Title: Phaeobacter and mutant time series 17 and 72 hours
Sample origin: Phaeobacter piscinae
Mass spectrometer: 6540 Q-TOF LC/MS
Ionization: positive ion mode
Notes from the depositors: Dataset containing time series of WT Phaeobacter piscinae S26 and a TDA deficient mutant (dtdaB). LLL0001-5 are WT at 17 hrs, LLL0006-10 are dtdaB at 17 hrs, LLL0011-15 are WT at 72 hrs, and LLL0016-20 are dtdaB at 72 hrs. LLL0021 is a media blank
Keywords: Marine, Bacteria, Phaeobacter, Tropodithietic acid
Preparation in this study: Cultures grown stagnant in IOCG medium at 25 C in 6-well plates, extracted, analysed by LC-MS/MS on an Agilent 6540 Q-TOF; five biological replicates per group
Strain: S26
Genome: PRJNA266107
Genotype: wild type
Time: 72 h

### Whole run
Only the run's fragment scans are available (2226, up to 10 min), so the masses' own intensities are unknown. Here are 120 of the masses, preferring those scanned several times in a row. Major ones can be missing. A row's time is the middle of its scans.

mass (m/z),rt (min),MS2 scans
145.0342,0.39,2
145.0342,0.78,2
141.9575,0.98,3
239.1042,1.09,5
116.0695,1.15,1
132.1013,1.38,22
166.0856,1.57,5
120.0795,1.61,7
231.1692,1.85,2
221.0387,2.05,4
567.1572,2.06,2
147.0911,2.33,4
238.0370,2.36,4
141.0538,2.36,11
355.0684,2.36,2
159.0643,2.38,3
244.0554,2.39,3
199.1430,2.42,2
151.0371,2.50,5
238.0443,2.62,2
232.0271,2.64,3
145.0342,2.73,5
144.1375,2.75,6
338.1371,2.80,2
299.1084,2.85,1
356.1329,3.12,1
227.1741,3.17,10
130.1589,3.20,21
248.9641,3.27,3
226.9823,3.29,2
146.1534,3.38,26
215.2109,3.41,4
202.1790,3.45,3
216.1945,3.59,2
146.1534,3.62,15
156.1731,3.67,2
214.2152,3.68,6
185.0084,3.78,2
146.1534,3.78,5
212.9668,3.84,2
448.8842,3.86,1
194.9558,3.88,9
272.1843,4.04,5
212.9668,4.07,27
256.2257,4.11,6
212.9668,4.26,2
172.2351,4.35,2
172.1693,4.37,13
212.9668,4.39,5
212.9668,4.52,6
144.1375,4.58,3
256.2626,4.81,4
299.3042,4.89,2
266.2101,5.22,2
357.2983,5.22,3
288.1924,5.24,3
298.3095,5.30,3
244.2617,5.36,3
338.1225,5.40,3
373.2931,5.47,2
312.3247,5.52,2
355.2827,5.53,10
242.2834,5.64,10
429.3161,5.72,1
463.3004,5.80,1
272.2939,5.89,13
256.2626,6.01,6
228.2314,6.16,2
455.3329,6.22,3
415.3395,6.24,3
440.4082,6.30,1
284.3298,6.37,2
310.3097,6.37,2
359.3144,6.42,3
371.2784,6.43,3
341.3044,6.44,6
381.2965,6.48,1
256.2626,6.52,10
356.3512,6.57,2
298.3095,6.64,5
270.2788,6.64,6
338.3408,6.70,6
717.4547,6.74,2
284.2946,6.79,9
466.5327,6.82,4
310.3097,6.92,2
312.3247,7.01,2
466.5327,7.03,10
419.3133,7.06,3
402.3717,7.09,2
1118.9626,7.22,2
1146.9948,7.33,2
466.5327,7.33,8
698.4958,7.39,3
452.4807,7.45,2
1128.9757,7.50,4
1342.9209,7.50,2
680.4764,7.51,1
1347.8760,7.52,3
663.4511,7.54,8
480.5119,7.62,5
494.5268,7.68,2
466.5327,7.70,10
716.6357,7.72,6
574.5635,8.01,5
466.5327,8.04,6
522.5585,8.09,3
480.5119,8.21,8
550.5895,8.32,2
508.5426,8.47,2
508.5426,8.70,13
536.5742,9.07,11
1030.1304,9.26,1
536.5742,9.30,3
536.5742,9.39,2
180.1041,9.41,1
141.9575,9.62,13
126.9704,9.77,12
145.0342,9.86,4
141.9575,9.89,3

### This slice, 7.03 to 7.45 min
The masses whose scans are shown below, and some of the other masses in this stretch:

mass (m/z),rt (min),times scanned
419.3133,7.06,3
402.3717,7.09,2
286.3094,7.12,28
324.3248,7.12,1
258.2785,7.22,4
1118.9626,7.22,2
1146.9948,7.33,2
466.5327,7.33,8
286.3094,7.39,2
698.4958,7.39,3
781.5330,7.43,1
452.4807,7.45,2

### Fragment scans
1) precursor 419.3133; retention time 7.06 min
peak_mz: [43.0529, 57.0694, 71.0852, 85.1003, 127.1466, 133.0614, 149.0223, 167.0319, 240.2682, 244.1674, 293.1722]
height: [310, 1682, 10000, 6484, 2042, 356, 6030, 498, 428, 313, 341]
[M+H]+, C26H42O4, O=C(OCCC(C)CC(C)(C)C)c1ccccc1C(=O)OCCC(C)CC(C)(C)C, Bis(3,5,5-trimethylhexyl) phthalate [level 2] The isomer Diisononyl phthalate (CC(C)CCCCCCOC(=O)c1ccccc1C(=O)OCCCCCCC(C)C) fits about as well.
Fragment ions: 57.0694 C4H9+ | 71.0852 C5H11+ | 85.1003 C6H13+ | 149.0223 C8H5O3+

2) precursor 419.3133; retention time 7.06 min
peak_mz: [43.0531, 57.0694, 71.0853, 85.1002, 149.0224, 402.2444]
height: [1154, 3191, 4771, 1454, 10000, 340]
Formula candidates: C26H43O4+, score 0.79. If right, neutral C26H42O4, [M+H]+. Assuming C26H43O4+: fragment formulas: 149.0224 C8H5O3+, 85.1002 C6H13+, 71.0853 C5H11+, 57.0694 C4H9+, 43.0531 C3H7+. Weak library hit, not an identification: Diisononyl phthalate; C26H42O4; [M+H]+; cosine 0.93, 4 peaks.

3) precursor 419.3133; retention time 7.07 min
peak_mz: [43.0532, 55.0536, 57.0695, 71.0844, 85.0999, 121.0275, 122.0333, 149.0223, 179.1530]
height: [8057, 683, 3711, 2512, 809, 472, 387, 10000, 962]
[M+H]+ of C26H42O4; probably Diisononyl phthalate, CC(C)CCCCCCOC(=O)c1ccccc1C(=O)OCCCCCCC(C)C or a near isomer. Estimated probability 0.70. Likely class: Benzene and substituted derivatives.
Fragment ions: 43.0532 C3H7+ | 55.0536 C4H7+ | 57.0695 C4H9+ | 71.0844 C5H11+ | 121.0275 C7H5O2+ | 149.0223 C8H5O3+

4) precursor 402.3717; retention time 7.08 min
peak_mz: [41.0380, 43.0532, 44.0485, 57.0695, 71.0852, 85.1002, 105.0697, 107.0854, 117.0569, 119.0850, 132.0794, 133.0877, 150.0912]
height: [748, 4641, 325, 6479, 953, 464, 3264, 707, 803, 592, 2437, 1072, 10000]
Ion formula probably C27H48NO+. Estimated probability 0.87.
Fragment ions: 41.0380 C3H5+ | 43.0532 C3H7+ | 57.0695 C4H9+ | 71.0852 C5H11+ | 85.1002 C6H13+ | 105.0697 C8H9+ | 107.0854 C8H11+ | 119.0850 C9H11+ | 150.0912 C9H12NO+

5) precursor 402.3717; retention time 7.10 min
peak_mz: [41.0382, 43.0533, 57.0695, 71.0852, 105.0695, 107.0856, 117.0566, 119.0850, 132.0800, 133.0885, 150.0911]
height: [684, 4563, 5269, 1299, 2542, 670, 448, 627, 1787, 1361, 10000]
Ion formula probably C27H48NO+. Estimated probability 0.87.
Fragment ions: 41.0382 C3H5+ | 43.0533 C3H7+ | 57.0695 C4H9+ | 71.0852 C5H11+ | 105.0695 C8H9+ | 107.0856 C8H11+ | 119.0850 C9H11+ | 132.0800 C9H10N+ | 150.0911 C9H12NO+

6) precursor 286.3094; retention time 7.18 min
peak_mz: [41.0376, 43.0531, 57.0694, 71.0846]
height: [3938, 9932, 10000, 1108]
The ion is C18H40NO+. Estimated probability 0.93.
Fragment ions: 41.0376 C3H5+ | 43.0531 C3H7+ | 57.0694 C4H9+ | 71.0846 C5H11+

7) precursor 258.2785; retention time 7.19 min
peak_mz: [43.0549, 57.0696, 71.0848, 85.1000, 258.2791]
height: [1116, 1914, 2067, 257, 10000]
The ion is C16H36NO+. Estimated probability 0.99.
Fragment ions: 43.0549 C3H7+ | 57.0696 C4H9+ | 71.0848 C5H11+ | 85.1000 C6H13+ | 258.2791 C16H36NO+ precursor

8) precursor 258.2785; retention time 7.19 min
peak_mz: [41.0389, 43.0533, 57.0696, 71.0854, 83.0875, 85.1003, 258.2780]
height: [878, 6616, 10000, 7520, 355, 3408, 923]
The ion is C16H36NO+. Estimated probability 0.99.
Fragment ions: 41.0389 C3H5+ | 43.0533 C3H7+ | 57.0696 C4H9+ | 71.0854 C5H11+ | 85.1003 C6H13+ | 258.2780 C16H36NO+ precursor

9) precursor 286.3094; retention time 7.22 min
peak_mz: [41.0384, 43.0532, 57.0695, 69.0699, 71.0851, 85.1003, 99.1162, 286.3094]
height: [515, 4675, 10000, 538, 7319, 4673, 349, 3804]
The ion is C18H40NO+. Estimated probability 1.00.
Fragment ions: 41.0384 C3H5+ | 43.0532 C3H7+ | 57.0695 C4H9+ | 69.0699 C5H9+ | 71.0851 C5H11+ | 85.1003 C6H13+ | 286.3094 C18H40NO+ precursor

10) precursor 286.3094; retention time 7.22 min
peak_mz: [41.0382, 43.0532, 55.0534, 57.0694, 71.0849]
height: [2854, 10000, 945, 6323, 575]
The ion is C18H40NO+. Estimated probability 0.93.
Fragment ions: 41.0382 C3H5+ | 43.0532 C3H7+ | 55.0534 C4H7+ | 57.0694 C4H9+ | 71.0849 C5H11+

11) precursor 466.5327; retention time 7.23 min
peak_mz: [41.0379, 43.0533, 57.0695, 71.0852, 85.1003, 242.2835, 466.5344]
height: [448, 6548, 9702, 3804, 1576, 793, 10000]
The ion is C32H68N+. Estimated probability 1.00. Likely class: Organonitrogen compounds.
Fragment ions: 41.0379 C3H5+ | 43.0533 C3H7+ | 57.0695 C4H9+ | 71.0852 C5H11+ | 85.1003 C6H13+ | 242.2835 C16H36N+ | 466.5344 C32H68N+ precursor

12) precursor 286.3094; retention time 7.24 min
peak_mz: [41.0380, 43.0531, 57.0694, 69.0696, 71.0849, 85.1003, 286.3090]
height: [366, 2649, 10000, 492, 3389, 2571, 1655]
The ion is C18H40NO+. Estimated probability 1.00.
Fragment ions: 43.0531 C3H7+ | 57.0694 C4H9+ | 69.0696 C5H9+ | 71.0849 C5H11+ | 85.1003 C6H13+ | 286.3090 C18H40NO+ precursor

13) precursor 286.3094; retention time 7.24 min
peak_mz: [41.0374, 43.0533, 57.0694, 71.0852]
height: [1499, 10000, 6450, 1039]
The ion is C18H40NO+. Estimated probability 0.93.
Fragment ions: 43.0533 C3H7+ | 57.0694 C4H9+ | 71.0852 C5H11+

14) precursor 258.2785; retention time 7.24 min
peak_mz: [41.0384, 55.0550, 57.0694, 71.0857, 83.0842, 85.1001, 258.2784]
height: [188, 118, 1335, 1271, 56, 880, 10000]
The ion is C16H36NO+. Estimated probability 1.00.
Fragment ions: 41.0384 C3H5+ | 55.0550 C4H7+ | 57.0694 C4H9+ | 71.0857 C5H11+ | 85.1001 C6H13+ | 258.2784 C16H36NO+ precursor

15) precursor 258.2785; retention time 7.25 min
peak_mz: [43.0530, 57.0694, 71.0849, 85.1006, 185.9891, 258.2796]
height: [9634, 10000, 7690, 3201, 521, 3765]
The ion is C16H36NO+. Estimated probability 0.99.
Fragment ions: 57.0694 C4H9+ | 71.0849 C5H11+ | 85.1006 C6H13+ | 258.2796 C16H36NO+ precursor

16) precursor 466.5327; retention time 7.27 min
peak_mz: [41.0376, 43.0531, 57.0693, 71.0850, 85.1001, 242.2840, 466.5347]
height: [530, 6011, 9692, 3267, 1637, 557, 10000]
The ion is C32H68N+. Estimated probability 1.00. Likely class: Organonitrogen compounds.
Fragment ions: 41.0376 C3H5+ | 43.0531 C3H7+ | 57.0693 C4H9+ | 71.0850 C5H11+ | 85.1001 C6H13+ | 242.2840 C16H36N+ | 466.5347 C32H68N+ precursor

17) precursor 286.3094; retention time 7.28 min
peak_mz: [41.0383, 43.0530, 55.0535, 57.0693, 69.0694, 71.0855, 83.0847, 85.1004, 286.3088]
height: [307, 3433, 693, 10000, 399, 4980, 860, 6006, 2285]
The ion is C18H40NO+. Estimated probability 1.00.
Fragment ions: 55.0535 C4H7+ | 57.0693 C4H9+ | 71.0855 C5H11+ | 83.0847 C6H11+ | 85.1004 C6H13+ | 286.3088 C18H40NO+ precursor

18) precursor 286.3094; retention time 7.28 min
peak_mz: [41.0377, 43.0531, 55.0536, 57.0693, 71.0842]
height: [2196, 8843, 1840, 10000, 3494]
The ion is C18H40NO+. Estimated probability 0.93.
Fragment ions: 41.0377 C3H5+ | 43.0531 C3H7+ | 55.0536 C4H7+ | 57.0693 C4H9+

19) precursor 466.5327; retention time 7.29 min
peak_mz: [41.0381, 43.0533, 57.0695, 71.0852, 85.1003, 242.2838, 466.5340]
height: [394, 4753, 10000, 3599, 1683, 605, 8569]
The ion is C32H68N+. Estimated probability 1.00. Likely class: Organonitrogen compounds.
Fragment ions: 43.0533 C3H7+ | 57.0695 C4H9+ | 71.0852 C5H11+ | 85.1003 C6H13+ | 242.2838 C16H36N+ | 466.5340 C32H68N+ precursor

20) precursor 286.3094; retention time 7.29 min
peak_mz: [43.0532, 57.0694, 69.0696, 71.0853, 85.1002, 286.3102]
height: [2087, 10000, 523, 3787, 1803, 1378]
The ion is C18H40NO+. Estimated probability 1.00.
Fragment ions: 43.0532 C3H7+ | 57.0694 C4H9+ | 69.0696 C5H9+ | 71.0853 C5H11+ | 85.1002 C6H13+ | 286.3102 C18H40NO+ precursor

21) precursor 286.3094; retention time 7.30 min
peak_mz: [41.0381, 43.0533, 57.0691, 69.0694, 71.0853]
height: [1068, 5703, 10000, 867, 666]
The ion is C18H40NO+. Estimated probability 0.93.
Fragment ions: 41.0381 C3H5+ | 43.0533 C3H7+ | 57.0691 C4H9+ | 69.0694 C5H9+ | 71.0853 C5H11+

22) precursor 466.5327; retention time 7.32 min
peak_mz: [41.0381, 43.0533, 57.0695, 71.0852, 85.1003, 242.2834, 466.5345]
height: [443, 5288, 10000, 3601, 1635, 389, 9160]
The ion is C32H68N+. Estimated probability 1.00. Likely class: Organonitrogen compounds.
Fragment ions: 41.0381 C3H5+ | 43.0533 C3H7+ | 57.0695 C4H9+ | 71.0852 C5H11+ | 85.1003 C6H13+ | 466.5345 C32H68N+ precursor

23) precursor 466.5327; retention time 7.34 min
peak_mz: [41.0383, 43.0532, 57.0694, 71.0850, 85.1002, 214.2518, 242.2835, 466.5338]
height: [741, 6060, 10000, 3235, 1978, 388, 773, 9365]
The ion is C32H68N+. Estimated probability 1.00. Likely class: Organonitrogen compounds.
Fragment ions: 41.0383 C3H5+ | 43.0532 C3H7+ | 57.0694 C4H9+ | 71.0850 C5H11+ | 85.1002 C6H13+ | 242.2835 C16H36N+ | 466.5338 C32H68N+ precursor

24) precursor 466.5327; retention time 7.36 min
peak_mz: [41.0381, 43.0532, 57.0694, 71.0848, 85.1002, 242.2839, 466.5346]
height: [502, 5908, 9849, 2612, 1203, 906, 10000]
The ion is C32H68N+. Estimated probability 1.00. Likely class: Organonitrogen compounds.
Fragment ions: 41.0381 C3H5+ | 43.0532 C3H7+ | 57.0694 C4H9+ | 71.0848 C5H11+ | 85.1002 C6H13+ | 242.2839 C16H36N+ | 466.5346 C32H68N+ precursor

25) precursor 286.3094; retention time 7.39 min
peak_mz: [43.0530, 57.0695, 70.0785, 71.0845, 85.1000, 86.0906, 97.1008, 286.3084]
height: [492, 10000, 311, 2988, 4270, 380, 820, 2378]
The ion is C18H40NO+. Estimated probability 1.00.
Fragment ions: 57.0695 C4H9+ | 71.0845 C5H11+ | 85.1000 C6H13+ | 97.1008 C7H13+ | 286.3084 C18H40NO+ precursor

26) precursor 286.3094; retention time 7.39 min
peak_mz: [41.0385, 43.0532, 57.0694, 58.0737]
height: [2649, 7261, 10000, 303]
The ion is C18H40NO+. Estimated probability 0.93.
Fragment ions: 41.0385 C3H5+ | 43.0532 C3H7+ | 57.0694 C4H9+

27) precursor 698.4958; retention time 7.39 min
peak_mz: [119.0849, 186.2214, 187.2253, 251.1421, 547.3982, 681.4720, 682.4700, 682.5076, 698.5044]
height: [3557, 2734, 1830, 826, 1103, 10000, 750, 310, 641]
Ion formula probably C42H68NO7+. Estimated probability 0.58.
Fragment ions: 119.0849 C9H11+ | 186.2214 C12H28N+ | 251.1421 C18H19O+ | 547.3982 C33H55O6+ | 681.4720 C42H65O7+ (NH3 lost) | 682.4700 C41H64NO7+ (CH4 lost) | 698.5044 C42H68NO7+ precursor

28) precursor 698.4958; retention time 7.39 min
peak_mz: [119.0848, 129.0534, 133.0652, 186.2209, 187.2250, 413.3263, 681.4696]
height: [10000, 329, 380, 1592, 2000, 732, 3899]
Ion formula probably C42H68NO7+. Estimated probability 0.72.
Ranked candidates for C42H64O7 [M+NH4]+: CCCCCCCCCCCCCCCCCC(=O)OCC(O)C1OC(c2ccc(C)c(C)c2)OC2COC(c3ccc(C)c(C)c3)OC21: 33% | other: 67%
Fragment ions: 119.0848 C9H11+ | 186.2209 C12H28N+ | 413.3263 C24H45O5+ | 681.4696 C42H65O7+ (NH3 lost)

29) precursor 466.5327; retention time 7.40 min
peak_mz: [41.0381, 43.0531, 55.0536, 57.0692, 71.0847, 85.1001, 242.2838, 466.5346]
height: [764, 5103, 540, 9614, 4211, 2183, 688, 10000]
The ion is C32H68N+. Estimated probability 1.00. Likely class: Organonitrogen compounds.
Fragment ions: 41.0381 C3H5+ | 43.0531 C3H7+ | 55.0536 C4H7+ | 57.0692 C4H9+ | 71.0847 C5H11+ | 85.1001 C6H13+ | 242.2838 C16H36N+ | 466.5346 C32H68N+ precursor

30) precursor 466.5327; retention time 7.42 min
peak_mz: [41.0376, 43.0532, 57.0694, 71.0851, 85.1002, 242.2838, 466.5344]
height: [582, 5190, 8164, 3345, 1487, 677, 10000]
The ion is C32H68N+. Estimated probability 1.00. Likely class: Organonitrogen compounds.
Fragment ions: 41.0376 C3H5+ | 43.0532 C3H7+ | 57.0694 C4H9+ | 71.0851 C5H11+ | 85.1002 C6H13+ | 242.2838 C16H36N+ | 466.5344 C32H68N+ precursor

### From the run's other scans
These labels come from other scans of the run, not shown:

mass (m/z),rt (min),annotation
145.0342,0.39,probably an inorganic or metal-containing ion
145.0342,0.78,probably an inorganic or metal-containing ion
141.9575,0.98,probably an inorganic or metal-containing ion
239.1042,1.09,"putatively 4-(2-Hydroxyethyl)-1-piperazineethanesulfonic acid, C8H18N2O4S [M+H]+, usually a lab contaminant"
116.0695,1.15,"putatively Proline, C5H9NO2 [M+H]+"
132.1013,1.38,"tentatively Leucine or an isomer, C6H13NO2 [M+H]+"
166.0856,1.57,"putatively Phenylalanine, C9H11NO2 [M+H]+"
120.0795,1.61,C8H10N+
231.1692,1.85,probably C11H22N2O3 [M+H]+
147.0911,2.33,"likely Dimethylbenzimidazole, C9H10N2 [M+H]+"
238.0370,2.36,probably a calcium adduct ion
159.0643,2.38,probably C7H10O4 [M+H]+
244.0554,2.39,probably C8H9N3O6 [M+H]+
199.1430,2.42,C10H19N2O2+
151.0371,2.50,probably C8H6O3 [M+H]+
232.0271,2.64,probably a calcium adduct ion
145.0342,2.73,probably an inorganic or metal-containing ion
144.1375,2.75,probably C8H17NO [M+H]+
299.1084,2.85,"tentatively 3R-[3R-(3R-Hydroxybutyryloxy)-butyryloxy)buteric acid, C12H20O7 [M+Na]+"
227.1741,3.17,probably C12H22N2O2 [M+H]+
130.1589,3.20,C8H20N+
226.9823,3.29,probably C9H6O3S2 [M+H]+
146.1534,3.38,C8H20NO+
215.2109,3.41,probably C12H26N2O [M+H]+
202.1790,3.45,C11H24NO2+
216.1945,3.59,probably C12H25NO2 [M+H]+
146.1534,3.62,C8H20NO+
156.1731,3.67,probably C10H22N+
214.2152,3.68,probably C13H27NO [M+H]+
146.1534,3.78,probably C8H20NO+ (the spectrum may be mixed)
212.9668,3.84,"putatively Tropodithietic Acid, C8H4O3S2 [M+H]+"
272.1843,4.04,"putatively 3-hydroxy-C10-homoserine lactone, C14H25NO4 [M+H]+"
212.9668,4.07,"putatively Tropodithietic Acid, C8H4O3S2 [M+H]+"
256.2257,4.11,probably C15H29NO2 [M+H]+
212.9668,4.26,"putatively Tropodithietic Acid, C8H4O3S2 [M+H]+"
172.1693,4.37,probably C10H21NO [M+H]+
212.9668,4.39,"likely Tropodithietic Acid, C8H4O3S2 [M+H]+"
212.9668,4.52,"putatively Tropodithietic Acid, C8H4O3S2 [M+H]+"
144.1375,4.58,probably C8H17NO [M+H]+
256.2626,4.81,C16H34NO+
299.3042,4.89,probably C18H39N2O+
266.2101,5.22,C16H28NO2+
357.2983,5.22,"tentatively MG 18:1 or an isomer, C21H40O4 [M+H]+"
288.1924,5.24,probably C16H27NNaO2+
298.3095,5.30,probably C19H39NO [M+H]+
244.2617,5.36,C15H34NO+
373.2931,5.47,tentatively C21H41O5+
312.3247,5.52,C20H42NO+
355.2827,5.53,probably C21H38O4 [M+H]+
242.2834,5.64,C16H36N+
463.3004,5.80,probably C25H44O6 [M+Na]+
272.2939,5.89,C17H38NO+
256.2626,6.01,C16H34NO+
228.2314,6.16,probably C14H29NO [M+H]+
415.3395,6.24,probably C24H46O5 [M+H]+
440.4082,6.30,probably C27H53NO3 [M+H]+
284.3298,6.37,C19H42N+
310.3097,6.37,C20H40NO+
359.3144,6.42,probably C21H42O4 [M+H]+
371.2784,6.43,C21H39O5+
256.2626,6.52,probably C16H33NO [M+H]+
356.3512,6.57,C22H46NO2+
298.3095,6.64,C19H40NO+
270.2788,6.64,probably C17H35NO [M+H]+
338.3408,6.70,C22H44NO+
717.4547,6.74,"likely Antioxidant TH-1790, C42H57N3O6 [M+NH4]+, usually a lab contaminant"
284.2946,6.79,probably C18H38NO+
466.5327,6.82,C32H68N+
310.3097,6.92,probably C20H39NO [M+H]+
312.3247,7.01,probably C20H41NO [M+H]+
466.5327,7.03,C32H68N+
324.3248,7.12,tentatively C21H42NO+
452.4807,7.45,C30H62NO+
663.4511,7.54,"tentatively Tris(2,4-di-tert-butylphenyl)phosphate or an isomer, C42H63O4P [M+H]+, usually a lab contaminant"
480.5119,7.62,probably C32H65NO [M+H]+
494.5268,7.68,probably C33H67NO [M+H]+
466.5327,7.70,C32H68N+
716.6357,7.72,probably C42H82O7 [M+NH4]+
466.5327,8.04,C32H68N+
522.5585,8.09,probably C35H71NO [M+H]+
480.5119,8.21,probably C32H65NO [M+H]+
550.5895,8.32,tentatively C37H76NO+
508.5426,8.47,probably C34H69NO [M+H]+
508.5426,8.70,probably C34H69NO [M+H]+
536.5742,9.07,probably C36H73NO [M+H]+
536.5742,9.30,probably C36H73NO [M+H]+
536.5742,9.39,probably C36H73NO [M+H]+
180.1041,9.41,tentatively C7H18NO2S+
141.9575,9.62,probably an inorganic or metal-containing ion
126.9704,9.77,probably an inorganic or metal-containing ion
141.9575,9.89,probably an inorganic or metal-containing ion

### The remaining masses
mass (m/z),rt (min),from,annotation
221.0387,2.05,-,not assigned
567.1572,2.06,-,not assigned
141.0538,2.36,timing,probably [M+H-H2O]+ of the molecule that gives 159.0643 (C7H10O4)
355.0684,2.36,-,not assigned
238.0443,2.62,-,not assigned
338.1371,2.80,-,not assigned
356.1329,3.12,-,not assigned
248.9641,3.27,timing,probably [M+Na]+ of the molecule that gives 226.9823 (C9H6O3S2)
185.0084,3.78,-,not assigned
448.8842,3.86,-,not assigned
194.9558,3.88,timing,probably [M+H-H2O]+ of the molecule that gives 212.9668 (putatively Tropodithietic Acid)
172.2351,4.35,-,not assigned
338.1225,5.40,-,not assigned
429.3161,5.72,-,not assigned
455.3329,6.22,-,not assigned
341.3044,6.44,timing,probably [M+H-H2O]+ of the molecule that gives 359.3144 (C21H42O4)
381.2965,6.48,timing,probably [M+Na]+ of the molecule that gives 359.3144 (C21H42O4)
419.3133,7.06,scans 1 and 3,"putatively Bis(3,5,5-trimethylhexyl) phthalate or an isomer, C26H42O4 [M+H]+, usually a lab contaminant"
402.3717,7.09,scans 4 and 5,tentatively C27H48NO+
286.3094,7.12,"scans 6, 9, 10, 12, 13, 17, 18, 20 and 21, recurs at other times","C18H40NO+ (perhaps background, or a peak's tail)"
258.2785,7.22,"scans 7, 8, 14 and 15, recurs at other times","C16H36NO+ (perhaps background, or a peak's tail)"
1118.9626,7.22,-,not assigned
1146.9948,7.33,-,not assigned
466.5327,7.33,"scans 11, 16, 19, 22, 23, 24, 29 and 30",C32H68N+
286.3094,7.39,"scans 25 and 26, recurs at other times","C18H40NO+ (perhaps background, or a peak's tail)"
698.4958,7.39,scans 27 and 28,tentatively C42H68NO7+
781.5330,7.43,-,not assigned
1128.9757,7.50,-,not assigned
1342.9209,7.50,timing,"probably [2M+NH4]+ of the molecule that gives 663.4511 (tentatively Tris(2,4-di-tert-butylphenyl)phosphate or an isomer), usually a lab contaminant"
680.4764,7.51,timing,"probably [M+NH4]+ of the molecule that gives 663.4511 (tentatively Tris(2,4-di-tert-butylphenyl)phosphate or an isomer), usually a lab contaminant"
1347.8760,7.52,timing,"probably [2M+Na]+ of the molecule that gives 663.4511 (tentatively Tris(2,4-di-tert-butylphenyl)phosphate or an isomer), usually a lab contaminant"
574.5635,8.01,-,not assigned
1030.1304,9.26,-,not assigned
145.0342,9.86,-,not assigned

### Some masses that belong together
- At 2.38 min, 2 masses probably come from one molecule, C7H10O4: 159.0643 [M+H]+ and 141.0538 [M+H-H2O]+.
- At 3.29 min, 2 masses probably come from one molecule, C9H6O3S2: 226.9823 [M+H]+ and 248.9641 [M+Na]+.
- At 3.84 min, 2 masses probably come from one molecule, putatively Tropodithietic Acid (C8H4O3S2): 212.9668 [M+H]+ and 194.9558 [M+H-H2O]+.
- At 6.42 min, 3 masses probably come from one molecule, C21H42O4: 359.3144 [M+H]+, 381.2965 [M+Na]+ and 341.3044 [M+H-H2O]+.
- At 7.54 min, 4 masses probably come from one molecule, tentatively Tris(2,4-di-tert-butylphenyl)phosphate or an isomer (C42H63O4P), usually a lab contaminant: 663.4511 [M+H]+, 680.4764 [M+NH4]+, 1347.8760 [2M+Na]+ and 1342.9209 [2M+NH4]+.